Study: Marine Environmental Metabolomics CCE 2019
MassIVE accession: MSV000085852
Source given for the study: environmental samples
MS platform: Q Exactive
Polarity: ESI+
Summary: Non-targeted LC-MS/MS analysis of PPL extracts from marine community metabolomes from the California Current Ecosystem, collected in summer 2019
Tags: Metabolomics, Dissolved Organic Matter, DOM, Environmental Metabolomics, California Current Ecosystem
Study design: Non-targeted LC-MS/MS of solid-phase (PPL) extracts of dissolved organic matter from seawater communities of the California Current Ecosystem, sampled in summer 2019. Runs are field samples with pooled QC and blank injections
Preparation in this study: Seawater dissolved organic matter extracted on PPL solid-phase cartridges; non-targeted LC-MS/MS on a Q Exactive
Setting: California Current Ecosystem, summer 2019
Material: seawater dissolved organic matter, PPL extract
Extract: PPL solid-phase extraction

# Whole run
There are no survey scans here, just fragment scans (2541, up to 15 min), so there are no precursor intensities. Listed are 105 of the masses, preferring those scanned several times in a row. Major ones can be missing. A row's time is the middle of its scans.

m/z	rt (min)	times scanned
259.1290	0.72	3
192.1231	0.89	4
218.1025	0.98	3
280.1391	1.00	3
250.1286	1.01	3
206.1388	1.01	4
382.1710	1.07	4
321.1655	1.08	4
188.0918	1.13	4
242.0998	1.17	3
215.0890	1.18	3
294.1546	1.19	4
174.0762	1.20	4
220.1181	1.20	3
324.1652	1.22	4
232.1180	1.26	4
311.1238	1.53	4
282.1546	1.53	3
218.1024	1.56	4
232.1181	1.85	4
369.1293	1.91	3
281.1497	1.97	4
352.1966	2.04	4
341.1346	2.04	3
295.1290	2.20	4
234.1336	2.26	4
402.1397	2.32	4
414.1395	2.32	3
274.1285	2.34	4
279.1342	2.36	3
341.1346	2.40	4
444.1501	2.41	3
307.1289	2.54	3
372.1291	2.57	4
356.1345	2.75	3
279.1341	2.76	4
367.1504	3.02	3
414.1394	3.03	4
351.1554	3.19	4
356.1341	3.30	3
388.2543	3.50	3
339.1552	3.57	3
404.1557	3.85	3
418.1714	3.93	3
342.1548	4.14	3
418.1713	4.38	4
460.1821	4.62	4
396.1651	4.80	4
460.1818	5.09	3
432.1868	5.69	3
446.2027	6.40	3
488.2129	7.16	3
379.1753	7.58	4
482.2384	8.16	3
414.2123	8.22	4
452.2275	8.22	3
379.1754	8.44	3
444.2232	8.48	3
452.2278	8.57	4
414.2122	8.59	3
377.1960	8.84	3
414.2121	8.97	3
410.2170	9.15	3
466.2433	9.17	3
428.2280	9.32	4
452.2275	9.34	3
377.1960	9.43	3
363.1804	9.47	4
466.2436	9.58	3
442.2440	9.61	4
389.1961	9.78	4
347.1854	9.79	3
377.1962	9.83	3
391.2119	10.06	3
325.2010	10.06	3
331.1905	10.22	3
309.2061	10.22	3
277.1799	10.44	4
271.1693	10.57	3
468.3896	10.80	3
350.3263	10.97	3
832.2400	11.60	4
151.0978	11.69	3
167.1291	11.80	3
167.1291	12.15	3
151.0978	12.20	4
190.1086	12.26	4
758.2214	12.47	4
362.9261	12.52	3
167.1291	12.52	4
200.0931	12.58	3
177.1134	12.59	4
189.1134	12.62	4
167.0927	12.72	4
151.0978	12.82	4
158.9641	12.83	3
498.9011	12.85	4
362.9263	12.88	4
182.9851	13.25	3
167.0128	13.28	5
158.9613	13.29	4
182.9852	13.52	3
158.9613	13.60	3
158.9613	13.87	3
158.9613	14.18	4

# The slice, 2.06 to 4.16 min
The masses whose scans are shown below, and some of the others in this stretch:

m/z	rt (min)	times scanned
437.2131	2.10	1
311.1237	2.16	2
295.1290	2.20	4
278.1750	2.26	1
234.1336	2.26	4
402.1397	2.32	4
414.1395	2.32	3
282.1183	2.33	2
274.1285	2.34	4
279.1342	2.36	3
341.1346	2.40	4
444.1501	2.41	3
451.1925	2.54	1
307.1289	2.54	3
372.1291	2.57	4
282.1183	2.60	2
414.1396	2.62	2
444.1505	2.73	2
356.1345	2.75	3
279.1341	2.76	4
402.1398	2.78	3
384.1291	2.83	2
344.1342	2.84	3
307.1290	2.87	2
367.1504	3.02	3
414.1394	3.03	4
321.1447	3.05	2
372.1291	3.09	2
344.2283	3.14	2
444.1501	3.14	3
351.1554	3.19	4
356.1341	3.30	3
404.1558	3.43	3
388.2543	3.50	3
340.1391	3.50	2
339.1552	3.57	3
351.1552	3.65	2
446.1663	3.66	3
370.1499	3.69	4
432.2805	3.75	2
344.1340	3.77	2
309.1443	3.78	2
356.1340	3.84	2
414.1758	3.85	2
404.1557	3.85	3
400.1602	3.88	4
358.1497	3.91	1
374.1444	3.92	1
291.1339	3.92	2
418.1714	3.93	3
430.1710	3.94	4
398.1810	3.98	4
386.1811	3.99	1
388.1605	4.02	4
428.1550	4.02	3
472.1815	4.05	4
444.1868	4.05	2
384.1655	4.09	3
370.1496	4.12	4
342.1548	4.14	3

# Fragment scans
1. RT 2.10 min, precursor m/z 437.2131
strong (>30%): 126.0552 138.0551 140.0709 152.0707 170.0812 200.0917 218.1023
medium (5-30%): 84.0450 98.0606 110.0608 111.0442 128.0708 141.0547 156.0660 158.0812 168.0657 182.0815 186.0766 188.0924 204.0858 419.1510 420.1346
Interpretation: Ion C18H33N2O10+, likely [M+H]+ of C18H32N2O10; structure open. Confidence 0.74.
Candidates for C18H32N2O10 [M+H]+, with the chance of each:
  COC1C(CO)OC(OC2C(CO)OC(C)C(NC(C)=O)C2O)C(NC(C)=O)C1O 0.38
  CCC1OC(CO)C(OC2OC(CO)C(O)C(O)C2NC(C)=O)C(O)C1NC(C)=O 0.06
  COC1OC(CO)C(OC2CC(CO)C(O)C(O)C2NC(C)=O)C(O)C1NC(C)=O 0.03
  not listed 0.53
Annotated peaks:
  218.1023: C9H16NO5+
  200.0917: C9H14NO4+
  188.0924: C8H14NO4+
  186.0766: C8H12NO4+
  182.0815: C9H12NO3+
  170.0812: C8H12NO3+
  168.0657: C8H10NO3+
  158.0812: C7H12NO3+
  156.0660: C7H10NO3+
  152.0707: C8H10NO2+
  141.0547: C7H9O3+
  140.0709: C7H10NO2+
  138.0551: C7H8NO2+
  128.0708: C6H10NO2+
  126.0552: C6H8NO2+
  111.0442: C6H7O2+
  110.0608: C6H8NO+
  98.0606: C5H8NO+
  84.0450: C4H6NO+

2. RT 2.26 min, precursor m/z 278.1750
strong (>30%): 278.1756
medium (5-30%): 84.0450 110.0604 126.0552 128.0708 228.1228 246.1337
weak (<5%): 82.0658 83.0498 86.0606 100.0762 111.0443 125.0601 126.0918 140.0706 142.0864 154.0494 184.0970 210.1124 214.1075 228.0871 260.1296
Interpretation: Composition C16H24NO3+; not identified further. Confidence 0.99.
Annotated peaks:
  278.1756: precursor
  210.1124: C11H16NO3+ (C5H8 lost)
  184.0970: C9H14NO3+ (C7H10 lost)
  154.0494: C7H8NO3+
  142.0864: C7H12NO2+
  140.0706: C7H10NO2+
  128.0708: C6H10NO2+
  126.0918: C7H12NO+
  126.0552: C6H8NO2+
  125.0601: C7H9O2+
  111.0443: C6H7O2+
  110.0604: C6H8NO+
  100.0762: C5H10NO+
  86.0606: C4H8NO+
  84.0450: C4H6NO+
  83.0498: C5H7O+
  82.0658: C5H8N+

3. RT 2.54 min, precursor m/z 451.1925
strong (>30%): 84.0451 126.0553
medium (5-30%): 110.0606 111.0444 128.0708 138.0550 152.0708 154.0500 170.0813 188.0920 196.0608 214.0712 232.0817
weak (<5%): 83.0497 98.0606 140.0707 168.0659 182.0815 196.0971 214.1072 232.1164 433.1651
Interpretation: Composition C18H31N2O11+; not identified further. Confidence 0.91.
Annotated peaks:
  232.0817: C9H14NO6+
  214.1072: C10H16NO4+
  214.0712: C9H12NO5+
  196.0608: C9H10NO4+
  188.0920: C8H14NO4+
  182.0815: C9H12NO3+
  170.0813: C8H12NO3+
  154.0500: C7H8NO3+
  152.0708: C8H10NO2+
  140.0707: C7H10NO2+
  138.0550: C7H8NO2+
  128.0708: C6H10NO2+
  126.0553: C6H8NO2+
  111.0444: C6H7O2+
  110.0606: C6H8NO+
  84.0451: C4H6NO+

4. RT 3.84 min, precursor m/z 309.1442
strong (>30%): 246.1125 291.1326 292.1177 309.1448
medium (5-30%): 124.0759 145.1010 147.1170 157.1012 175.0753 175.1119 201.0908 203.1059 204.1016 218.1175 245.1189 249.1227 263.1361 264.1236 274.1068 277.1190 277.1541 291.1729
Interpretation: Composition C15H21N2O5+; not identified further. Confidence 0.99.
Annotated peaks:
  309.1448: precursor
  292.1177: C15H18NO5+ (NH3 lost)
  277.1190: C14H17N2O4+ (CH4O lost)
  264.1236: C14H18NO4+ (CH3NO lost)
  246.1125: C14H16NO3+ (CH5NO2 lost)
  218.1175: C13H16NO2+ (C2H5NO3 lost)
  204.1016: C12H14NO2+
  201.0908: C13H13O2+
  175.1119: C12H15O+
  175.0753: C11H11O2+
  157.1012: C12H13+
  147.1170: C11H15+
  145.1010: C11H13+
  124.0759: C7H10NO+

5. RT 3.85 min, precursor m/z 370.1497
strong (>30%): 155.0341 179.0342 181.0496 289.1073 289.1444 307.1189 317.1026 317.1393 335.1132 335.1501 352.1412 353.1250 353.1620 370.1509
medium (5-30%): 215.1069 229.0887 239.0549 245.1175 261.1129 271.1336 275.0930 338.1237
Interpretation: Composition C17H24NO8+; not identified further. Confidence 0.99.
Annotated peaks:
  370.1509: precursor
  353.1250: C17H21O8+ (NH3 lost)
  352.1412: C17H22NO7+ (H2O lost)
  338.1237: C16H20NO7+ (CH4O lost)
  335.1132: C17H19O7+ (H2O + NH3 lost)
  317.1026: C17H17O6+ (2 H2O + NH3 lost)
  307.1189: C16H19O6+ (CH5NO2 lost)
  289.1073: C16H17O5+
  275.0930: C15H15O5+
  261.1129: C15H17O4+
  245.1175: C15H17O3+
  239.0549: C11H11O6+
  215.1069: C14H15O2+
  181.0496: C9H9O4+
  179.0342: C9H7O4+
  155.0341: C7H7O4+

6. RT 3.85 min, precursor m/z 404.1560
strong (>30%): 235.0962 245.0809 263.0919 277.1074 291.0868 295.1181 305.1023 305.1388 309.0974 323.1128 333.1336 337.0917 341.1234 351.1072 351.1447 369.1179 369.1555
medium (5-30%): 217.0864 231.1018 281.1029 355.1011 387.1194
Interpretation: Ion C17H26NO10+, likely [M+NH4]+ of C17H22O10; structure open. Confidence 0.93.
Annotated peaks:
  369.1179: C17H21O9+ (H2O + NH3 lost)
  351.1072: C17H19O8+ (2 H2O + NH3 lost)
  341.1234: C16H21O8+ (CH5NO2 lost)
  337.0917: C16H17O8+
  323.1128: C16H19O7+
  309.0974: C15H17O7+
  305.1023: C16H17O6+
  295.1181: C15H19O6+
  291.0868: C15H15O6+
  281.1029: C14H17O6+
  277.1074: C15H17O5+
  263.0919: C14H15O5+
  245.0809: C14H13O4+
  235.0962: C13H15O4+
  231.1018: C14H15O3+
  217.0864: C13H13O3+

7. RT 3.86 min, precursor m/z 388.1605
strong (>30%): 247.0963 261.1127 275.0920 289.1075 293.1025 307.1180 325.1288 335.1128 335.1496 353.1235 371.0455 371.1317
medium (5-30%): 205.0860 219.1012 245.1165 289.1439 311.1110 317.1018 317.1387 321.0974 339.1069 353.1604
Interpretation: Ion C17H26NO9+, likely [M+NH4]+ of C17H22O9; structure open. Confidence 0.98.
Annotated peaks:
  353.1235: C17H21O8+ (H2O + NH3 lost)
  339.1069: C16H19O8+
  335.1128: C17H19O7+ (2 H2O + NH3 lost)
  325.1288: C16H21O7+ (CH5NO2 lost)
  321.0974: C16H17O7+
  317.1018: C17H17O6+
  307.1180: C16H19O6+
  293.1025: C15H17O6+
  289.1075: C16H17O5+
  275.0920: C15H15O5+
  261.1127: C15H17O4+
  247.0963: C14H15O4+
  219.1012: C13H15O3+
  205.0860: C12H13O3+

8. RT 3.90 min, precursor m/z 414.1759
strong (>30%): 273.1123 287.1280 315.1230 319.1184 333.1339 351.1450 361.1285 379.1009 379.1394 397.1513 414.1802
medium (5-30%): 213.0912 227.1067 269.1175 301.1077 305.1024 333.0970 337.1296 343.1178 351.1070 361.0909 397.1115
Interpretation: Ion C19H28NO9+, likely [M+NH4]+ of C19H24O9; structure open. Confidence 0.97.
Annotated peaks:
  414.1802: precursor
  397.1513: C19H25O9+ (NH3 lost)
  379.1394: C19H23O8+ (H2O + NH3 lost)
  361.1285: C19H21O7+ (2 H2O + NH3 lost)
  351.1450: C18H23O7+ (CH5NO2 lost)
  351.1070: C17H19O8+
  343.1178: C19H19O6+
  337.1296: C17H21O7+ (C2H7NO2 lost)
  333.1339: C18H21O6+
  333.0970: C17H17O7+
  319.1184: C17H19O6+
  315.1230: C18H19O5+
  305.1024: C16H17O6+
  301.1077: C17H17O5+
  287.1280: C17H19O4+
  273.1123: C16H17O4+
  269.1175: C17H17O3+
  227.1067: C15H15O2+
  213.0912: C14H13O2+

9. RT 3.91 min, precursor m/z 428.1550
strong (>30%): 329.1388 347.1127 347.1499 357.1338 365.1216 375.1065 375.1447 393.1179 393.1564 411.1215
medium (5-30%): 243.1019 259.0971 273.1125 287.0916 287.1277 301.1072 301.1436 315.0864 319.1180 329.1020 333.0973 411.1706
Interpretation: Ion C19H26NO10+, likely [M+NH4]+ of C19H22O10; structure open. Confidence 0.98.
Annotated peaks:
  393.1179: C19H21O9+ (H2O + NH3 lost)
  347.1127: C18H19O7+
  333.0973: C17H17O7+
  329.1020: C18H17O6+
  319.1180: C17H19O6+
  315.0864: C17H15O6+
  301.1436: C18H21O4+
  301.1072: C17H17O5+
  287.1277: C17H19O4+
  287.0916: C16H15O5+
  273.1125: C16H17O4+
  259.0971: C15H15O4+
  243.1019: C15H15O3+

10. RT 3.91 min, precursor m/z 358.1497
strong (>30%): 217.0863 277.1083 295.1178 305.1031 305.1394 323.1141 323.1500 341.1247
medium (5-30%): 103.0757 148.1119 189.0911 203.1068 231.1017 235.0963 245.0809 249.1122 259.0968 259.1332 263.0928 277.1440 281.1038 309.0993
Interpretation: Composition C16H24NO8+; not identified further. Confidence 1.00.
Annotated peaks:
  341.1247: C16H21O8+ (NH3 lost)
  323.1141: C16H19O7+ (H2O + NH3 lost)
  305.1031: C16H17O6+ (2 H2O + NH3 lost)
  295.1178: C15H19O6+ (CH5NO2 lost)
  281.1038: C14H17O6+ (C2H7NO2 lost)
  277.1083: C15H17O5+
  263.0928: C14H15O5+
  259.0968: C15H15O4+
  249.1122: C14H17O4+
  245.0809: C14H13O4+
  235.0963: C13H15O4+
  231.1017: C14H15O3+
  217.0863: C13H13O3+
  203.1068: C13H15O2+
  189.0911: C12H13O2+
  103.0757: C5H11O2+

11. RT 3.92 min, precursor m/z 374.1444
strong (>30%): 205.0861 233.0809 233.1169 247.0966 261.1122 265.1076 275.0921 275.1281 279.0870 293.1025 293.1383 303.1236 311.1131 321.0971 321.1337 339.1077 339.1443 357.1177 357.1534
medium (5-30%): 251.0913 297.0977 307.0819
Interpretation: Ion C16H24NO9+, likely [M+NH4]+ of C16H20O9; structure open. Confidence 0.99.
Annotated peaks:
  357.1177: C16H21O9+ (NH3 lost)
  339.1077: C16H19O8+ (H2O + NH3 lost)
  321.0971: C16H17O7+ (2 H2O + NH3 lost)
  311.1131: C15H19O7+ (CH5NO2 lost)
  307.0819: C15H15O7+
  297.0977: C14H17O7+ (C2H7NO2 lost)
  293.1025: C15H17O6+
  279.0870: C14H15O6+
  275.0921: C15H15O5+
  265.1076: C14H17O5+
  261.1122: C15H17O4+
  251.0913: C13H15O5+
  247.0966: C14H15O4+
  233.1169: C14H17O3+
  233.0809: C13H13O4+
  205.0861: C12H13O3+

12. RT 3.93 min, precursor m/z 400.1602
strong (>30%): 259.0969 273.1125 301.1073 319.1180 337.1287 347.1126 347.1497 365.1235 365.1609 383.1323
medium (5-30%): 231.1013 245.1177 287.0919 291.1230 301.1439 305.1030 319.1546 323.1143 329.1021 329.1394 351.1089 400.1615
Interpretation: Ion C18H26NO9+, likely [M+NH4]+ of C18H22O9; structure open. Confidence 0.98.
Annotated peaks:
  400.1615: precursor
  365.1235: C18H21O8+ (H2O + NH3 lost)
  351.1089: C17H19O8+
  347.1126: C18H19O7+ (2 H2O + NH3 lost)
  337.1287: C17H21O7+ (CH5NO2 lost)
  329.1021: C18H17O6+
  323.1143: C16H19O7+ (C2H7NO2 lost)
  319.1180: C17H19O6+
  305.1030: C16H17O6+
  301.1073: C17H17O5+
  291.1230: C16H19O5+
  287.0919: C16H15O5+
  273.1125: C16H17O4+
  259.0969: C15H15O4+
  245.1177: C15H17O3+
  231.1013: C14H15O3+

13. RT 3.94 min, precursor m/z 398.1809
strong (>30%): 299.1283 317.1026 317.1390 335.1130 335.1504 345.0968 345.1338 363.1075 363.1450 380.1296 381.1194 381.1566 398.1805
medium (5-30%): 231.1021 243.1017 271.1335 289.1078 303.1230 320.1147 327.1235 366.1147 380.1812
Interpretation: Composition C19H28NO8+; not identified further. Confidence 1.00.
Annotated peaks:
  398.1805: precursor
  381.1566: C19H25O8+ (NH3 lost)
  363.1450: C19H23O7+ (H2O + NH3 lost)
  345.1338: C19H21O6+ (2 H2O + NH3 lost)
  335.1504: C18H23O6+ (CH5NO2 lost)
  335.1130: C17H19O7+
  327.1235: C19H19O5+
  320.1147: C16H18NO6+
  317.1390: C18H21O5+
  317.1026: C17H17O6+
  303.1230: C17H19O5+
  299.1283: C18H19O4+
  289.1078: C16H17O5+
  271.1335: C17H19O3+
  231.1021: C14H15O3+

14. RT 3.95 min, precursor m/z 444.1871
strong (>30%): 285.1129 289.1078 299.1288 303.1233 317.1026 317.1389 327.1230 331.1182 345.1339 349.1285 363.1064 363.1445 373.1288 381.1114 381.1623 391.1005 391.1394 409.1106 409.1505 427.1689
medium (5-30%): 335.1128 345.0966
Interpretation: Ion C20H30NO10+, likely [M+NH4]+ of C20H26O10; structure open. Confidence 0.95.
Annotated peaks:
  409.1505: C20H25O9+ (H2O + NH3 lost)
  391.1394: C20H23O8+ (2 H2O + NH3 lost)
  373.1288: C20H21O7+
  363.1445: C19H23O7+
  349.1285: C18H21O7+
  345.1339: C19H21O6+
  345.0966: C18H17O7+
  335.1128: C17H19O7+
  331.1182: C18H19O6+
  327.1230: C19H19O5+
  317.1389: C18H21O5+
  317.1026: C17H17O6+
  303.1233: C17H19O5+
  299.1288: C18H19O4+
  285.1129: C17H17O4+

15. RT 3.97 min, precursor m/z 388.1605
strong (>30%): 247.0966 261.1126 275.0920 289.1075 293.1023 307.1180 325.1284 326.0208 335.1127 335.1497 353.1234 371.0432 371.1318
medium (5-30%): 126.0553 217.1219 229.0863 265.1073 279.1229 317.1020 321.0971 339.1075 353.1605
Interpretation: Composition C17H26NO9+; not identified further. Confidence 1.00.
Annotated peaks:
  353.1234: C17H21O8+ (H2O + NH3 lost)
  339.1075: C16H19O8+
  335.1127: C17H19O7+ (2 H2O + NH3 lost)
  325.1284: C16H21O7+ (CH5NO2 lost)
  321.0971: C16H17O7+
  317.1020: C17H17O6+
  307.1180: C16H19O6+
  293.1023: C15H17O6+
  289.1075: C16H17O5+
  279.1229: C15H19O5+
  275.0920: C15H15O5+
  265.1073: C14H17O5+
  261.1126: C15H17O4+
  247.0966: C14H15O4+
  229.0863: C14H13O3+

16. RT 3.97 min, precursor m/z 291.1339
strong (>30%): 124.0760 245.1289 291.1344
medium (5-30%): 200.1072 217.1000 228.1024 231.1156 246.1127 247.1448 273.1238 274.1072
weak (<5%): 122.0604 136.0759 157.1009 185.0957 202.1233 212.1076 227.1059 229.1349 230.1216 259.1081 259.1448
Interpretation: Composition C15H19N2O4+; not identified further. Confidence 1.00.
Annotated peaks:
  291.1344: precursor
  274.1072: C15H16NO4+ (NH3 lost)
  273.1238: C15H17N2O3+ (H2O lost)
  259.1081: C14H15N2O3+ (CH4O lost)
  247.1448: C14H19N2O2+ (CO2 lost)
  246.1127: C14H16NO3+ (CH3NO lost)
  245.1289: C14H17N2O2+ (CH2O2 lost)
  228.1024: C14H14NO2+ (CH5NO2 lost)
  200.1072: C13H14NO+ (C2H5NO3 lost)
  136.0759: C8H10NO+
  124.0760: C7H10NO+

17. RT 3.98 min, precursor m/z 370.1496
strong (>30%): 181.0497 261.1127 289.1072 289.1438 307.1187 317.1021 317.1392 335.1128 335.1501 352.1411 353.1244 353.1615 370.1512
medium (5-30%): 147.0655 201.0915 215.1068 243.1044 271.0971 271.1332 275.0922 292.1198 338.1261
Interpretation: Composition C17H24NO8+; not identified further. Confidence 0.99.
Annotated peaks:
  370.1512: precursor
  353.1244: C17H21O8+ (NH3 lost)
  352.1411: C17H22NO7+ (H2O lost)
  335.1128: C17H19O7+ (H2O + NH3 lost)
  317.1021: C17H17O6+ (2 H2O + NH3 lost)
  307.1187: C16H19O6+ (CH5NO2 lost)
  292.1198: C15H18NO5+ (C2H6O3 lost)
  289.1072: C16H17O5+
  275.0922: C15H15O5+
  271.0971: C16H15O4+
  261.1127: C15H17O4+
  215.1068: C14H15O2+
  201.0915: C13H13O2+
  181.0497: C9H9O4+
  147.0655: C6H11O4+

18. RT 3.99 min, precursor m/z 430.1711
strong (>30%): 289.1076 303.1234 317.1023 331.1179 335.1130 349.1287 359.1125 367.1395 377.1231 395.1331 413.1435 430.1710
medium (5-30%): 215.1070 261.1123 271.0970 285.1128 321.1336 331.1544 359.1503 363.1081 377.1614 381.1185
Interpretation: Ion C19H28NO10+, likely [M+NH4]+ of C19H24O10; structure open. Confidence 0.96.
Annotated peaks:
  430.1710: precursor
  395.1331: C19H23O9+ (H2O + NH3 lost)
  381.1185: C18H21O9+
  377.1231: C19H21O8+ (2 H2O + NH3 lost)
  367.1395: C18H23O8+ (CH5NO2 lost)
  363.1081: C18H19O8+
  359.1125: C19H19O7+
  349.1287: C18H21O7+
  335.1130: C17H19O7+
  331.1179: C18H19O6+
  321.1336: C17H21O6+
  317.1023: C17H17O6+
  303.1234: C17H19O5+
  289.1076: C16H17O5+
  285.1128: C17H17O4+
  271.0970: C16H15O4+
  261.1123: C15H17O4+
  215.1070: C14H15O2+

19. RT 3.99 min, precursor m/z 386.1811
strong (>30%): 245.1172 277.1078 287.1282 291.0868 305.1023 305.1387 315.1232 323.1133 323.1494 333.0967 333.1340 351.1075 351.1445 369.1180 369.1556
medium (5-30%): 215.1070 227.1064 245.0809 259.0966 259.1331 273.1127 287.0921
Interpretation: Ion C18H28NO8+, likely [M+NH4]+ of C18H24O8; structure open. Confidence 0.98.
Annotated peaks:
  369.1556: C18H25O8+ (NH3 lost)
  351.1445: C18H23O7+ (H2O + NH3 lost)
  333.1340: C18H21O6+ (2 H2O + NH3 lost)
  323.1494: C17H23O6+ (CH5NO2 lost)
  323.1133: C16H19O7+
  315.1232: C18H19O5+
  305.1387: C17H21O5+
  305.1023: C16H17O6+
  291.0868: C15H15O6+
  287.1282: C17H19O4+
  287.0921: C16H15O5+
  277.1078: C15H17O5+
  273.1127: C16H17O4+
  259.1331: C16H19O3+
  259.0966: C15H15O4+
  245.1172: C15H17O3+
  227.1064: C15H15O2+

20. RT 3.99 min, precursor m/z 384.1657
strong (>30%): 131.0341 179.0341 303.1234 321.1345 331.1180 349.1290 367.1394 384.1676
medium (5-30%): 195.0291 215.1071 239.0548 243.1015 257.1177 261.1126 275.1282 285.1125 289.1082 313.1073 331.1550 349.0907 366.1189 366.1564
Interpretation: Composition C18H26NO8+; not identified further. Confidence 1.00.
Annotated peaks:
  384.1676: precursor
  367.1394: C18H23O8+ (NH3 lost)
  366.1564: C18H24NO7+ (H2O lost)
  349.1290: C18H21O7+ (H2O + NH3 lost)
  331.1180: C18H19O6+ (2 H2O + NH3 lost)
  321.1345: C17H21O6+ (CH5NO2 lost)
  313.1073: C18H17O5+
  303.1234: C17H19O5+
  289.1082: C16H17O5+
  285.1125: C17H17O4+
  275.1282: C16H19O4+
  261.1126: C15H17O4+
  257.1177: C16H17O3+
  243.1015: C15H15O3+
  239.0548: C11H11O6+
  215.1071: C14H15O2+
  195.0291: C9H7O5+
  179.0341: C9H7O4+
  131.0341: C5H7O4+

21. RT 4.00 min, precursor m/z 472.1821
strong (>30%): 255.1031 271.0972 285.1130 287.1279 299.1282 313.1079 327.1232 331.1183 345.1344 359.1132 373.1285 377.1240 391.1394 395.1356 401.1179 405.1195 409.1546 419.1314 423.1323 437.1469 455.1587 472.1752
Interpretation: Ion C21H30NO11+, likely [M+NH4]+ of C21H26O11; structure open. Confidence 0.96.
Annotated peaks:
  437.1469: C21H25O10+ (H2O + NH3 lost)
  405.1195: C20H21O9+
  395.1356: C19H23O9+ (C2H7NO2 lost)
  391.1394: C20H23O8+
  377.1240: C19H21O8+
  373.1285: C20H21O7+
  359.1132: C19H19O7+
  345.1344: C19H21O6+
  331.1183: C18H19O6+
  327.1232: C19H19O5+
  313.1079: C18H17O5+
  299.1282: C18H19O4+
  287.1279: C17H19O4+
  255.1031: C16H15O3+

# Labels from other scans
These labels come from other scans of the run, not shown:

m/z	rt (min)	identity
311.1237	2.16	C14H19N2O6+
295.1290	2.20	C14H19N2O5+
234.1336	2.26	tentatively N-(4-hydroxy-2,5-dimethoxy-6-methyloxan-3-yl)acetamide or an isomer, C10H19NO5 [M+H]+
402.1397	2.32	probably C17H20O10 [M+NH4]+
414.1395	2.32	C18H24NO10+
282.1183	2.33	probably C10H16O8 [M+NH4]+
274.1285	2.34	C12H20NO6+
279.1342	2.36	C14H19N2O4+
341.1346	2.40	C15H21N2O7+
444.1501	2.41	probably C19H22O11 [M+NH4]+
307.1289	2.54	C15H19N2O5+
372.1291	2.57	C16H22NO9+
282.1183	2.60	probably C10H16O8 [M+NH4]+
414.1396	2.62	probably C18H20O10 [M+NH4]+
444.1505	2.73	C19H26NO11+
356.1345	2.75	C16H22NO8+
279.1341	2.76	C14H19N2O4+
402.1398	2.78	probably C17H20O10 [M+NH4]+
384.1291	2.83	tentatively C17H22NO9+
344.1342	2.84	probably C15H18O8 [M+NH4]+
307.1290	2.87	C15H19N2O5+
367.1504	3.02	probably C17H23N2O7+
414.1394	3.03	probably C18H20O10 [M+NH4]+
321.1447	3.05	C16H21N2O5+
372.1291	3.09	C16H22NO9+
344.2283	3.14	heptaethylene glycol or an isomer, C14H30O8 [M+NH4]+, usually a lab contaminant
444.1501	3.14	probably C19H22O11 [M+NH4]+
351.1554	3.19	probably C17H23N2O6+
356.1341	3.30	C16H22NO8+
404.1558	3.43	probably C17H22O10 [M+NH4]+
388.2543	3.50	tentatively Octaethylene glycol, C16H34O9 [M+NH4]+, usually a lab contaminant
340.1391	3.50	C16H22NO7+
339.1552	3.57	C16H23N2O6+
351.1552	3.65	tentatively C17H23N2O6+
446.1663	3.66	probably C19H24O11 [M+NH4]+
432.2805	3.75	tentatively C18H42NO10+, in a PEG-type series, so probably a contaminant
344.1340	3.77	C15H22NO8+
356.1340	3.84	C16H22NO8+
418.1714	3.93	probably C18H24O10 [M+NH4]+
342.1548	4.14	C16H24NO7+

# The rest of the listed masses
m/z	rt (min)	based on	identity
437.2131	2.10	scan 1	probably C18H32N2O10 [M+H]+
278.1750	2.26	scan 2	C16H24NO3+
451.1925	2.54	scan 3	C18H31N2O11+
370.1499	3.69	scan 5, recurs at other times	C17H24NO8+ (perhaps background, or a peak's tail)
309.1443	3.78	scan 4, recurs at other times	C15H21N2O5+ (perhaps background, or a peak's tail)
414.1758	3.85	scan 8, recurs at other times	probably C19H24O9 [M+NH4]+ (perhaps background, or a peak's tail)
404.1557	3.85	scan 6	probably C17H22O10 [M+NH4]+
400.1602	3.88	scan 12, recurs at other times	probably C18H22O9 [M+NH4]+ (perhaps background, or a peak's tail)
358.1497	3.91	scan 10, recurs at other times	C16H24NO8+ (perhaps background, or a peak's tail)
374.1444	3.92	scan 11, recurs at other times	probably C16H20O9 [M+NH4]+ (perhaps background, or a peak's tail)
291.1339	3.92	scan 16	C15H19N2O4+
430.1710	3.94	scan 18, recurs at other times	probably C19H24O10 [M+NH4]+ (perhaps background, or a peak's tail)
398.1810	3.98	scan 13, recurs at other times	C19H28NO8+ (perhaps background, or a peak's tail)
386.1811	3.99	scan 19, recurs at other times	probably C18H24O8 [M+NH4]+ (perhaps background, or a peak's tail)
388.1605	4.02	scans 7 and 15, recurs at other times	probably C17H22O9 [M+NH4]+ (perhaps background, or a peak's tail)
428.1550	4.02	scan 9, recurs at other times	probably C19H22O10 [M+NH4]+ (perhaps background, or a peak's tail)
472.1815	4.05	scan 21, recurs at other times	probably C21H26O11 [M+NH4]+ (perhaps background, or a peak's tail)
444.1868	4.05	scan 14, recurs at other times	probably C20H26O10 [M+NH4]+ (perhaps background, or a peak's tail)
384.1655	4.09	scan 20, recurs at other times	C18H26NO8+ (perhaps background, or a peak's tail)
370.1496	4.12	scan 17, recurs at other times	C17H24NO8+ (perhaps background, or a peak's tail)